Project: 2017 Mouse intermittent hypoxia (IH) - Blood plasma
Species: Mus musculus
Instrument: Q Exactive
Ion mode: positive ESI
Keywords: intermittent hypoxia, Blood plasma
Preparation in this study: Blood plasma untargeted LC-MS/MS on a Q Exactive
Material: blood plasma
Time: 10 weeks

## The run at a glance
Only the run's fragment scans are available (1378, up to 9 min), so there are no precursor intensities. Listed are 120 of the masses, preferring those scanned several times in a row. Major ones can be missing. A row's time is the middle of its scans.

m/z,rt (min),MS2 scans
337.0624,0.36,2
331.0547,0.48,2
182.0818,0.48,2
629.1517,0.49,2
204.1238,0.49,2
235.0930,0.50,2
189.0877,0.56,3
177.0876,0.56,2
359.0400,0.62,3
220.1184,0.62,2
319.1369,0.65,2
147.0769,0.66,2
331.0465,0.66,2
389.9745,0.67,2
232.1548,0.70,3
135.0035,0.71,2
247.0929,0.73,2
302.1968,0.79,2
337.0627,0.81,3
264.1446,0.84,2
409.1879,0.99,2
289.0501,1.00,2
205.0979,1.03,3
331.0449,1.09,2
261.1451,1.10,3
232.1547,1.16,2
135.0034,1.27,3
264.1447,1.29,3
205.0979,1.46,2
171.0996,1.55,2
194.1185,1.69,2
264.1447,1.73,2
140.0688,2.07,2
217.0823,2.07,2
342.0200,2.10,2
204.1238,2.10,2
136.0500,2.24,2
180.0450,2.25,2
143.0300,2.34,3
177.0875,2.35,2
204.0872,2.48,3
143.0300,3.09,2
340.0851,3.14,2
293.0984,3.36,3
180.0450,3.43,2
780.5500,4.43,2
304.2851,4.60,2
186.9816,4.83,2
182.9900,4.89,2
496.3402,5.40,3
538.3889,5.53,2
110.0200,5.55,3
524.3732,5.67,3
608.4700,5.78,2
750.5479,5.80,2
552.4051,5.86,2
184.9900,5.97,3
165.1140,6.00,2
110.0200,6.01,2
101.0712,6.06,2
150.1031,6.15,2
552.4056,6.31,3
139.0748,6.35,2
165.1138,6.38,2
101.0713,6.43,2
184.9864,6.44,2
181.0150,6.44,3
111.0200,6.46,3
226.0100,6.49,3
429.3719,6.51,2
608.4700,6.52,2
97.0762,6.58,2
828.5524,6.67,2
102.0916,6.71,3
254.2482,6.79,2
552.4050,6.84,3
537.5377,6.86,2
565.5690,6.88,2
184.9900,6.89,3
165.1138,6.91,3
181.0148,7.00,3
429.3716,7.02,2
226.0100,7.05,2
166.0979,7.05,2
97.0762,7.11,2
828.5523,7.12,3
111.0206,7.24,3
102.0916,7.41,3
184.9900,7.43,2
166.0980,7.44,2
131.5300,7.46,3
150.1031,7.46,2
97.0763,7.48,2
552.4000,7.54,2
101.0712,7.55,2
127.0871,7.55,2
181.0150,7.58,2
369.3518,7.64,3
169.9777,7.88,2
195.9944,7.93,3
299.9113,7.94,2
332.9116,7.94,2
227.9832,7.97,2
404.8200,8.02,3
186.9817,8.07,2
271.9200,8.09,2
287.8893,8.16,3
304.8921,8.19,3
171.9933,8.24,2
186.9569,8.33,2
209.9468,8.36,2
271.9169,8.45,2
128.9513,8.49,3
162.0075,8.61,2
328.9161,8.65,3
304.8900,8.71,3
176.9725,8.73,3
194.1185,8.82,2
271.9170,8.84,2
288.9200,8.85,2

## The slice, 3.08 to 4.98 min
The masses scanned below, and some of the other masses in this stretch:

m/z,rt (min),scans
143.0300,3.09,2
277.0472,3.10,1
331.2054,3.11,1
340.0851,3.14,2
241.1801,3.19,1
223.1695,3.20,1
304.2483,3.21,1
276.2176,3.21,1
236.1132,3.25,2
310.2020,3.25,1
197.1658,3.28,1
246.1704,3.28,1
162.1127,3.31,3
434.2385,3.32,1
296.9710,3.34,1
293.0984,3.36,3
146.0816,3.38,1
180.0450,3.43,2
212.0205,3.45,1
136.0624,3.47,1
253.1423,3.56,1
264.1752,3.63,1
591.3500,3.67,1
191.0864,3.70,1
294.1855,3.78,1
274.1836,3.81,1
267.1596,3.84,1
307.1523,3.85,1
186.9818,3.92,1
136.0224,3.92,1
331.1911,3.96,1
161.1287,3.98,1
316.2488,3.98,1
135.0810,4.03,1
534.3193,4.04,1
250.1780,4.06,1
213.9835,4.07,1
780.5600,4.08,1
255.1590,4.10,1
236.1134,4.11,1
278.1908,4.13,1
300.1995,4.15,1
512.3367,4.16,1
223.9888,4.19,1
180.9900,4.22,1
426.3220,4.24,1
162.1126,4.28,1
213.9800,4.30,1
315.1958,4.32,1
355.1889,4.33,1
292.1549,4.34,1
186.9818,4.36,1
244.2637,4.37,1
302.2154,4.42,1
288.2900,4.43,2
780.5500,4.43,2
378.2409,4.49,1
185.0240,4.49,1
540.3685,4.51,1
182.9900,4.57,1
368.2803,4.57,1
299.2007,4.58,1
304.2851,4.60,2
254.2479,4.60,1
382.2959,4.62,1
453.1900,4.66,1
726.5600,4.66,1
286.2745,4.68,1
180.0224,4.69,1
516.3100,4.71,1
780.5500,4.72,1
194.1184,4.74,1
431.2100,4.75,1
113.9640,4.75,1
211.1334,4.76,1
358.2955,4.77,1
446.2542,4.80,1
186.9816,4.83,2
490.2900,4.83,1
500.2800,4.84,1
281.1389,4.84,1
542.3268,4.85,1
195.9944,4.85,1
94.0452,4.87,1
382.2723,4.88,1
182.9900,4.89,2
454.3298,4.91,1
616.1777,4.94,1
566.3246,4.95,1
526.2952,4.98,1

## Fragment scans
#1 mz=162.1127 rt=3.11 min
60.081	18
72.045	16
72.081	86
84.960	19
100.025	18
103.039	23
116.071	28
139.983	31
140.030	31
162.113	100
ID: Mass differences fit C2H6O to 116.071, C3H9N to 103.039. Fragments with one fitting formula: 116.071 C5H10NO2+, 103.039 C4H7O3+, 72.081 C4H10N+, 72.045 C3H6NO+, 60.081 C3H10N+.

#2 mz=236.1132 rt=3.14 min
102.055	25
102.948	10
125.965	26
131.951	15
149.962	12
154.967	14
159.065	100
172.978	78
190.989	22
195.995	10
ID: Composition C9H18NO6+; not identified further. Much of the strong signal is not assigned to this ion.

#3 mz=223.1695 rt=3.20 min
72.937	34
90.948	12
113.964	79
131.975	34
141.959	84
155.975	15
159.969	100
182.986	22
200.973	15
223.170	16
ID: Composition C14H23O2+; not identified further. This ion alone may not settle the call. Much of the strong signal is not assigned to this ion.

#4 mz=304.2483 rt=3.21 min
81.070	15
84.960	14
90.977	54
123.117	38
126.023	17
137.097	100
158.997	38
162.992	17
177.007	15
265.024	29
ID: Fragments with one fitting formula: 81.070 C6H9+.

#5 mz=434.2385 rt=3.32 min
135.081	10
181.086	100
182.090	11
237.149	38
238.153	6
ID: C20H36NO9+; most likely C20H32O9 as [M+NH4]+. No structure assigned.
Fragment ions: 237.149 C14H21O3+; 181.086 C10H13O3+; 135.081 C9H11O+

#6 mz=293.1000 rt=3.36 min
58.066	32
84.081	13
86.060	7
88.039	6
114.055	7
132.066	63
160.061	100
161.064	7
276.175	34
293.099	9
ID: [M+H]+ of C10H16N2O8; best candidate, uncertain: EDTA, O=C(O)CN(CCN(CC(=O)O)CC(=O)O)CC(=O)O. Likely class: Carboxylic acids and derivatives.
Candidates for C10H16N2O8 [M+H]+, with the chance of each: 66% EDTA, O=C(O)CN(CCN(CC(=O)O)CC(=O)O)CC(=O)O; 34% other
Fragment ions: 293.099 precursor; 160.061 C6H10NO4+; 132.066 C5H10NO3+; 114.055 C5H8NO2+; 88.039 C3H6NO2+; 86.060 C4H8NO+; 84.081 C5H10N+; 58.066 C3H8N+

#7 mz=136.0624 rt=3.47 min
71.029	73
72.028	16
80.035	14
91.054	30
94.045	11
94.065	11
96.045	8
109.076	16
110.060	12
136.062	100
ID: Best ion formula, uncertain: C5H6N5+. A better scan would help confirm this.

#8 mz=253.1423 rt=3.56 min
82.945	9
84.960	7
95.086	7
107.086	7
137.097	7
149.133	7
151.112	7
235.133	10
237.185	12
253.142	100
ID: Fragments with one fitting formula: 149.133 C11H17+, 137.097 C9H13O+, 107.086 C8H11+, 95.086 C7H11+.

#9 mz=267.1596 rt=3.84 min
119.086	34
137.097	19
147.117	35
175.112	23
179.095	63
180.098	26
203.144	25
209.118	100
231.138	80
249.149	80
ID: C15H23O4+; most likely C15H22O4 as [M+H]+. No structure assigned.
Fragment ions: 249.149 C15H21O3+ loss of H2O; 231.138 C15H19O2+ loss of 2 H2O; 209.118 C12H17O3+ loss of C3H6O; 203.144 C14H19O+ loss of CH2O2 + H2O; 175.112 C12H15O+ loss of C3H8O3; 147.117 C11H15+; 137.097 C9H13O+; 119.086 C9H11+

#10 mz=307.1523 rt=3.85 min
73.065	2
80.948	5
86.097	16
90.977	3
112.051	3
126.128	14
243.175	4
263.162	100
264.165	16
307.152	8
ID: Mass differences fit CO2 to 263.162. Fragments with one fitting formula: 126.128 C8H16N+, 86.097 C5H12N+. Often a marker: 86.097 (leucine or isoleucine immonium); isomers are possible.

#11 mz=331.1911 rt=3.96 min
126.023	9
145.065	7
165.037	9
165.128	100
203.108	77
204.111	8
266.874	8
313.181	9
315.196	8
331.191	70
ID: [M+H]+ of C20H26O4; best candidate, uncertain: 15-Hydroxy-7-oxodehydroabietic acid, CC(C)(O)c1ccc2c(c1)C(=O)CC1C(C)(C(=O)O)CCCC21C.
Candidates for C20H26O4 [M+H]+, with the chance of each: 63% 15-Hydroxy-7-oxodehydroabietic acid, CC(C)(O)c1ccc2c(c1)C(=O)CC1C(C)(C(=O)O)CCCC21C; 4% CC(C)c1cc2c(cc1O)C(=O)CC1C(C)(C(=O)O)CCCC21C; 33% other
Fragment ions: 331.191 precursor; 313.181 C20H25O3+ loss of H2O; 203.108 C13H15O2+; 165.128 C11H17O+; 145.065 C10H9O+

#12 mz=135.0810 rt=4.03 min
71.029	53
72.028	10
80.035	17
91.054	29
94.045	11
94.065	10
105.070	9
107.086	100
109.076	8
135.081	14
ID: C9H11O+; most likely C9H10O as [M+H]+. No structure assigned. Likely class: Benzene and substituted derivatives.
Candidates for C9H10O [M+H]+, with the chance of each: 22% 2,4-Dimethylbenzaldehyde, Cc1ccc(C=O)c(C)c1; 9% 3,4-Dimethylbenzaldehyde, Cc1ccc(C=O)cc1C; 5% 3,5-Dimethylbenzaldehyde, Cc1cc(C)cc(C=O)c1; 4% 2,3-Dimethylbenzaldehyde, Cc1cccc(C=O)c1C; 60% other
Fragment ions: 135.081 precursor; 107.086 C8H11+ loss of CO; 105.070 C8H9+ loss of CH2O; 91.054 C7H7+ loss of C2H4O

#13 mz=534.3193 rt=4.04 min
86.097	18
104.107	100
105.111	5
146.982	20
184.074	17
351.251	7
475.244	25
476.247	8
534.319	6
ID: Tentatively the lipid LPC 16:0;O (C24H50NO8P, [M+Na]+).
Fragment ions: 534.319 precursor; 475.244 C21H41NaO8P+ loss of C3H9N; 351.251 C19H36NaO4+; 146.982 C2H5NaO4P+; 104.107 C5H14NO+; 86.097 C5H12N+

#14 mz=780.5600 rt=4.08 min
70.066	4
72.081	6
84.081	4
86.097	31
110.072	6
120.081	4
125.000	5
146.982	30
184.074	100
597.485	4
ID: Fragments with one fitting formula: 86.097 C5H12N+, 72.081 C4H10N+.

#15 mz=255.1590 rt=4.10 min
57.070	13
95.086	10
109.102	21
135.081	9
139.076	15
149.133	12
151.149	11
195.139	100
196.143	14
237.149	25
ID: Composition C14H23O4+; not identified further.
Fragment ions: 237.149 C14H21O3+ loss of H2O; 195.139 C12H19O2+ loss of C2H4O2; 151.149 C11H19+; 149.133 C11H17+; 139.076 C8H11O2+; 135.081 C9H11O+; 109.102 C8H13+; 95.086 C7H11+; 57.070 C4H9+

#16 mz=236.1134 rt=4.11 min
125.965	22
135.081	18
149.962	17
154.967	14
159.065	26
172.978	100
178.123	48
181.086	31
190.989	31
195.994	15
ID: Composition C9H18NO6+; not identified further. Much of the strong signal is not assigned to this ion.

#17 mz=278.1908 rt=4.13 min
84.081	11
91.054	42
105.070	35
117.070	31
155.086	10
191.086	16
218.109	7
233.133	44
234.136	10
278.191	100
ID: Putatively Amitriptyline (C20H23N, [M+H]+): CN(C)CCC=C1c2ccccc2CCc2ccccc21 Isomers are not excluded.
Fragment ions: 278.191 precursor; 233.133 C18H17+ loss of C2H7N; 218.109 C17H14+•; 191.086 C15H11+ loss of C5H13N; 155.086 C12H11+; 117.070 C9H9+; 105.070 C8H9+; 91.054 C7H7+ benzyl/tropylium; 84.081 C5H10N+

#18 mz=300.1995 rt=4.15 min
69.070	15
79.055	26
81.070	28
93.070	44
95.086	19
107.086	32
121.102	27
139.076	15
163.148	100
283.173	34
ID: Composition C16H30NO2S+; not identified further.
Fragment ions: 283.173 C16H27O2S+ loss of NH3; 163.148 C12H19+; 139.076 C8H11O2+; 121.102 C9H13+; 107.086 C8H11+; 95.086 C7H11+; 93.070 C7H9+; 81.070 C6H9+; 79.055 C6H7+; 69.070 C5H9+

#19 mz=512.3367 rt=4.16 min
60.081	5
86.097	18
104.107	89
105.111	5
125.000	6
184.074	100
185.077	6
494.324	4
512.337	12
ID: Tentatively the lipid LPC 16:0;O (C24H50NO8P, [M+H]+).
Fragment ions: 512.337 precursor; 494.324 C24H49NO7P+ loss of H2O; 184.074 C5H15NO4P+; 125.000 C2H6O4P+; 104.107 C5H14NO+; 86.097 C5H12N+; 60.081 C3H10N+

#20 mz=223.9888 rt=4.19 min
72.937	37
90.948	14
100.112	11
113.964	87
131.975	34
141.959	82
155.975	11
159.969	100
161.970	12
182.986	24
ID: Likely inorganic or metal-containing ion.

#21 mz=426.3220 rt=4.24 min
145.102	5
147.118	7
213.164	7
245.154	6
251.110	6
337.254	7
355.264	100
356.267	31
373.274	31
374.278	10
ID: C24H40O5, seen as [M+NH4]+. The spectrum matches cholic acid, CC(CCC(=O)O)C1CCC2C3C(O)CC4CC(O)CCC4(C)C3CC(O)C12C (MSI level 2).
Fragment ions: 373.274 C24H37O3+ loss of 2 H2O + NH3; 355.264 C24H35O2+; 337.254 C24H33O+; 213.164 C16H21+; 147.118 C11H15+; 145.102 C11H13+

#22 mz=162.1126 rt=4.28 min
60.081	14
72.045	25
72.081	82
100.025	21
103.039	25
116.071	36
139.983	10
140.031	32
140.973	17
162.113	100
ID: Mass differences fit C2H6O to 116.071, C3H9N to 103.039. Fragments with one fitting formula: 116.071 C5H10NO2+, 103.039 C4H7O3+, 72.081 C4H10N+, 72.045 C3H6NO+, 60.081 C3H10N+.

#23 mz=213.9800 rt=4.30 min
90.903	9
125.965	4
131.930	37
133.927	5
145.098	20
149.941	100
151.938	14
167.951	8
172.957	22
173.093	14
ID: Likely inorganic or metal-containing ion.

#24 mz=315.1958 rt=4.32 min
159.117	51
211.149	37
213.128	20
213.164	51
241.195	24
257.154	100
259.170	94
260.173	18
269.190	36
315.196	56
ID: Composition C20H27O3+; not identified further.
Fragment ions: 315.196 precursor; 269.190 C19H25O+ loss of CH2O2; 259.170 C17H23O2+ loss of C3H4O; 257.154 C17H21O2+ loss of C3H6O; 241.195 C18H25+ loss of C2H2O3; 213.164 C16H21+; 213.128 C15H17O+; 211.149 C16H19+; 159.117 C12H15+

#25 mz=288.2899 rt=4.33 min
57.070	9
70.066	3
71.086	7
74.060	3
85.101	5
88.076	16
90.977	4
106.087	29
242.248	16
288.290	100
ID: Composition C17H38NO2+; not identified further.
Fragment ions: 288.290 precursor; 242.248 C15H32NO+ loss of C2H6O; 85.101 C6H13+; 71.086 C5H11+; 57.070 C4H9+

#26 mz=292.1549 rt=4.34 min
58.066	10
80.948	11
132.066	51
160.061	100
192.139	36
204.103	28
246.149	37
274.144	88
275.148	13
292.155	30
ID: C16H22NO4+; most likely C16H21NO4 as [M+H]+. No structure assigned.
Fragment ions: 292.155 precursor; 274.144 C16H20NO3+ loss of H2O; 246.149 C15H20NO2+ loss of CH2O2; 204.103 C12H14NO2+ loss of C4H8O2; 192.139 C12H18NO+; 160.061 C6H10NO4+; 132.066 C5H10NO3+; 58.066 C3H8N+

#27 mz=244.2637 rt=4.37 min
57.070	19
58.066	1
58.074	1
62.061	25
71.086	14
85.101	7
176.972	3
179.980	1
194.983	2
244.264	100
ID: C15H34NO+; most likely C15H33NO as [M+H]+. No structure assigned.
Candidates for C15H33NO [M+H]+, with the chance of each: 16% 2-(tridecan-2-ylamino)ethanol, CCCCCCCCCCCC(C)NCCO; 84% other
Fragment ions: 244.264 precursor; 85.101 C6H13+; 71.086 C5H11+; 62.061 C2H8NO+; 57.070 C4H9+

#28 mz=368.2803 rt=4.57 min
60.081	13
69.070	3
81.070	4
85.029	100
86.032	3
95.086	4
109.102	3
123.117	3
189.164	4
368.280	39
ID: Fragments are those of a acylcarnitine. Mass fits CAR 14:2, C21H37NO4, as [M+H]+.
Fragment ions: 368.280 precursor; 189.164 C14H21+; 85.029 C4H5O2+; 81.070 C6H9+; 60.081 C3H10N+

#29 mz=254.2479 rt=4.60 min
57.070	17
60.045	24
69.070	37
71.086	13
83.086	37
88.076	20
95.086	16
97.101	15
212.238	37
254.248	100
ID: Composition C16H32NO+; not identified further.
Candidates for C16H31NO [M+H]+, with the chance of each: 22% N-[(E)-tetradec-2-enyl]acetamide, CCCCCCCCCCCC=CCNC(C)=O; 78% other
Fragment ions: 254.248 precursor; 212.238 C14H30N+ loss of C2H2O; 97.101 C7H13+; 95.086 C7H11+; 88.076 C4H10NO+; 83.086 C6H11+; 71.086 C5H11+; 69.070 C5H9+; 60.045 C2H6NO+; 57.070 C4H9+

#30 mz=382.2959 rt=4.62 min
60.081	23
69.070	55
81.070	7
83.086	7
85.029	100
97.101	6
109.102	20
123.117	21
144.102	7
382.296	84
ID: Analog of CAR 18:2; mass difference -42.0470, -C3H6. 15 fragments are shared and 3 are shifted. Ion C22H40NO4+, neutral C22H39NO4. Reads as C3H6 fewer (shorter chain). The formula is firmer than the structure.
Fragment ions: 382.296 precursor; 144.102 C7H14NO2+; 123.117 C9H15+; 109.102 C8H13+; 97.101 C7H13+; 85.029 C4H5O2+; 83.086 C6H11+; 81.070 C6H9+; 69.070 C5H9+; 60.081 C3H10N+

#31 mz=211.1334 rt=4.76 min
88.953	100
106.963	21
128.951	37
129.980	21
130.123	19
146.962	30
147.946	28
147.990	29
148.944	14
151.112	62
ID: Best ion formula, uncertain: C12H19O3+. Much of the strong signal is not assigned to this ion.

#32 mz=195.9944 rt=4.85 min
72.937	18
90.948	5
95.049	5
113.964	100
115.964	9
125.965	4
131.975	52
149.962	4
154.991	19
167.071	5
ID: Likely inorganic or metal-containing ion.

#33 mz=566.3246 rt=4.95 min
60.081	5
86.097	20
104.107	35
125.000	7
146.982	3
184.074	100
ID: Tentatively the lipid PC 22:5 (C30H50NO8P, [M+H-H2O]+).
Fragment ions: 184.074 C5H15NO4P+; 125.000 C2H6O4P+; 104.107 C5H14NO+; 86.097 C5H12N+; 60.081 C3H10N+

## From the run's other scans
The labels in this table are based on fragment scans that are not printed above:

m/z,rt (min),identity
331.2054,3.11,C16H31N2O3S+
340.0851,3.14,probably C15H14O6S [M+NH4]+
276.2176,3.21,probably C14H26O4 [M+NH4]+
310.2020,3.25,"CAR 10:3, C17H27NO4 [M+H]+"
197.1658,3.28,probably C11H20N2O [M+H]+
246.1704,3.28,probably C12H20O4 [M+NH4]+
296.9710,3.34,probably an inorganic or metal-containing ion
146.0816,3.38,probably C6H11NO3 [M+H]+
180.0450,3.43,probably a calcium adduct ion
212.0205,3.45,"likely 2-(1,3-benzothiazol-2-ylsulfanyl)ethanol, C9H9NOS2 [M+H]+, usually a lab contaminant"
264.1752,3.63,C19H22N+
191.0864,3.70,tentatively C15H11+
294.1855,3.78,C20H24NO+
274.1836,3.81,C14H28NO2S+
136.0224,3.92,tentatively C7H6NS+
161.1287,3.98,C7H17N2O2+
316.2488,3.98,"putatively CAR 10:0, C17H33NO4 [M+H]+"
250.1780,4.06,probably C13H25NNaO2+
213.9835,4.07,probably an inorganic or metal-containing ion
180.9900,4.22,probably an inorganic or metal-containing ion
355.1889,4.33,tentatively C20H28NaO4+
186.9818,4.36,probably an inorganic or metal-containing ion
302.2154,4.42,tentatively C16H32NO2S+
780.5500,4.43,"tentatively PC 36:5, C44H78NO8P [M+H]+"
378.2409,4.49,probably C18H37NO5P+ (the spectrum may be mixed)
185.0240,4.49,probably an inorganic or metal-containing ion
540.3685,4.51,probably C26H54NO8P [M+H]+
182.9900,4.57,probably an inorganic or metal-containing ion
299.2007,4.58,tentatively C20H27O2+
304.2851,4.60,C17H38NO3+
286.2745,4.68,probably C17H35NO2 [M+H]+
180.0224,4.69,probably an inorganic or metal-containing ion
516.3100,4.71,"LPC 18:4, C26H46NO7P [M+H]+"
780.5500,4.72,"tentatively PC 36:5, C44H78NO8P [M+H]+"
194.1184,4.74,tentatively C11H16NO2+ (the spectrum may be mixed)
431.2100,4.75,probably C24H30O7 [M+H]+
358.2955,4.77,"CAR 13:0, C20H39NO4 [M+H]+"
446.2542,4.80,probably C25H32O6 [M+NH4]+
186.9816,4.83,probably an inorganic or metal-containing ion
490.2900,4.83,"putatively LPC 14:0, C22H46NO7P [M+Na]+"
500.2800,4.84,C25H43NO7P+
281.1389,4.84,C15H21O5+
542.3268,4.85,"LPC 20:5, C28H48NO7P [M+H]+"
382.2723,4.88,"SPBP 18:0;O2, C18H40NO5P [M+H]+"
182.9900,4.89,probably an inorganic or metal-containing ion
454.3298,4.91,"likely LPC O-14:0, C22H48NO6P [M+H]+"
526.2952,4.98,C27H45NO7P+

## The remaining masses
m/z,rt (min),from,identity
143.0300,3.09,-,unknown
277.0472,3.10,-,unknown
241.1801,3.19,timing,probably [M+H-H2O]+ of the molecule that gives 276.2176 (C14H26O4)
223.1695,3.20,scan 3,probably C14H23O2+ (the spectrum may be mixed)
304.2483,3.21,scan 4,unknown
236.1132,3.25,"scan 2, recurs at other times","probably C9H18NO6+ (the spectrum may be mixed) (perhaps background, or a peak's tail)"
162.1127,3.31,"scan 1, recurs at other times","unknown (perhaps background, or a peak's tail)"
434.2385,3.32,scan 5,probably C20H32O9 [M+NH4]+
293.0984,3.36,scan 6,"tentatively EDTA, C10H16N2O8 [M+H]+, usually a lab contaminant"
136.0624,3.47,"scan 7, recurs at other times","tentatively C5H6N5+ (perhaps background, or a peak's tail)"
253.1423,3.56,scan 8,unknown
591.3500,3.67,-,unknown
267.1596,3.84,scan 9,probably C15H22O4 [M+H]+
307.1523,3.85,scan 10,unknown
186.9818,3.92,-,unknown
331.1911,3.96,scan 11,"tentatively 15-Hydroxy-7-oxodehydroabietic acid, C20H26O4 [M+H]+"
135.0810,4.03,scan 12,probably C9H10O [M+H]+
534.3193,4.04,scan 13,"tentatively LPC 16:0;O, C24H50NO8P [M+Na]+"
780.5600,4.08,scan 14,unknown
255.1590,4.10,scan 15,C14H23O4+
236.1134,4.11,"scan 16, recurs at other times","probably C9H18NO6+ (the spectrum may be mixed) (perhaps background, or a peak's tail)"
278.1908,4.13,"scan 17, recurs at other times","putatively Amitriptyline, C20H23N [M+H]+ (perhaps background, or a peak's tail)"
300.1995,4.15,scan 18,C16H30NO2S+
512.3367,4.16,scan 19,"tentatively LPC 16:0;O, C24H50NO8P [M+H]+"
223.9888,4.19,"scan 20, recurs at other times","probably an inorganic or metal-containing ion (perhaps background, or a peak's tail)"
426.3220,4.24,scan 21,"putatively cholic acid, C24H40O5 [M+NH4]+"
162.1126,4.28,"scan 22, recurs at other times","unknown (perhaps background, or a peak's tail)"
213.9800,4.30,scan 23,probably an inorganic or metal-containing ion
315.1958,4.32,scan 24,C20H27O3+
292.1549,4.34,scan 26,probably C16H21NO4 [M+H]+
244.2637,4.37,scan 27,probably C15H33NO [M+H]+
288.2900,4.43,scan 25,C17H38NO2+
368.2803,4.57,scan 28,"CAR 14:2, C21H37NO4 [M+H]+"
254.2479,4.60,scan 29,C16H32NO+
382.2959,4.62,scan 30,C22H40NO4+
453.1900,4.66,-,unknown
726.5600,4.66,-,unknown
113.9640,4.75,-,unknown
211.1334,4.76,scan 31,tentatively C12H19O3+ (the spectrum may be mixed)
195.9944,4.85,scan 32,probably an inorganic or metal-containing ion
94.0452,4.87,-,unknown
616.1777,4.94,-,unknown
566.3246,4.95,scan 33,"tentatively PC 22:5, C30H50NO8P [M+H-H2O]+"

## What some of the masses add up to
- At 3.21 min, 2 masses probably come from one molecule, C14H26O4: 276.2176 [M+NH4]+ and 241.1801 [M+H-H2O]+.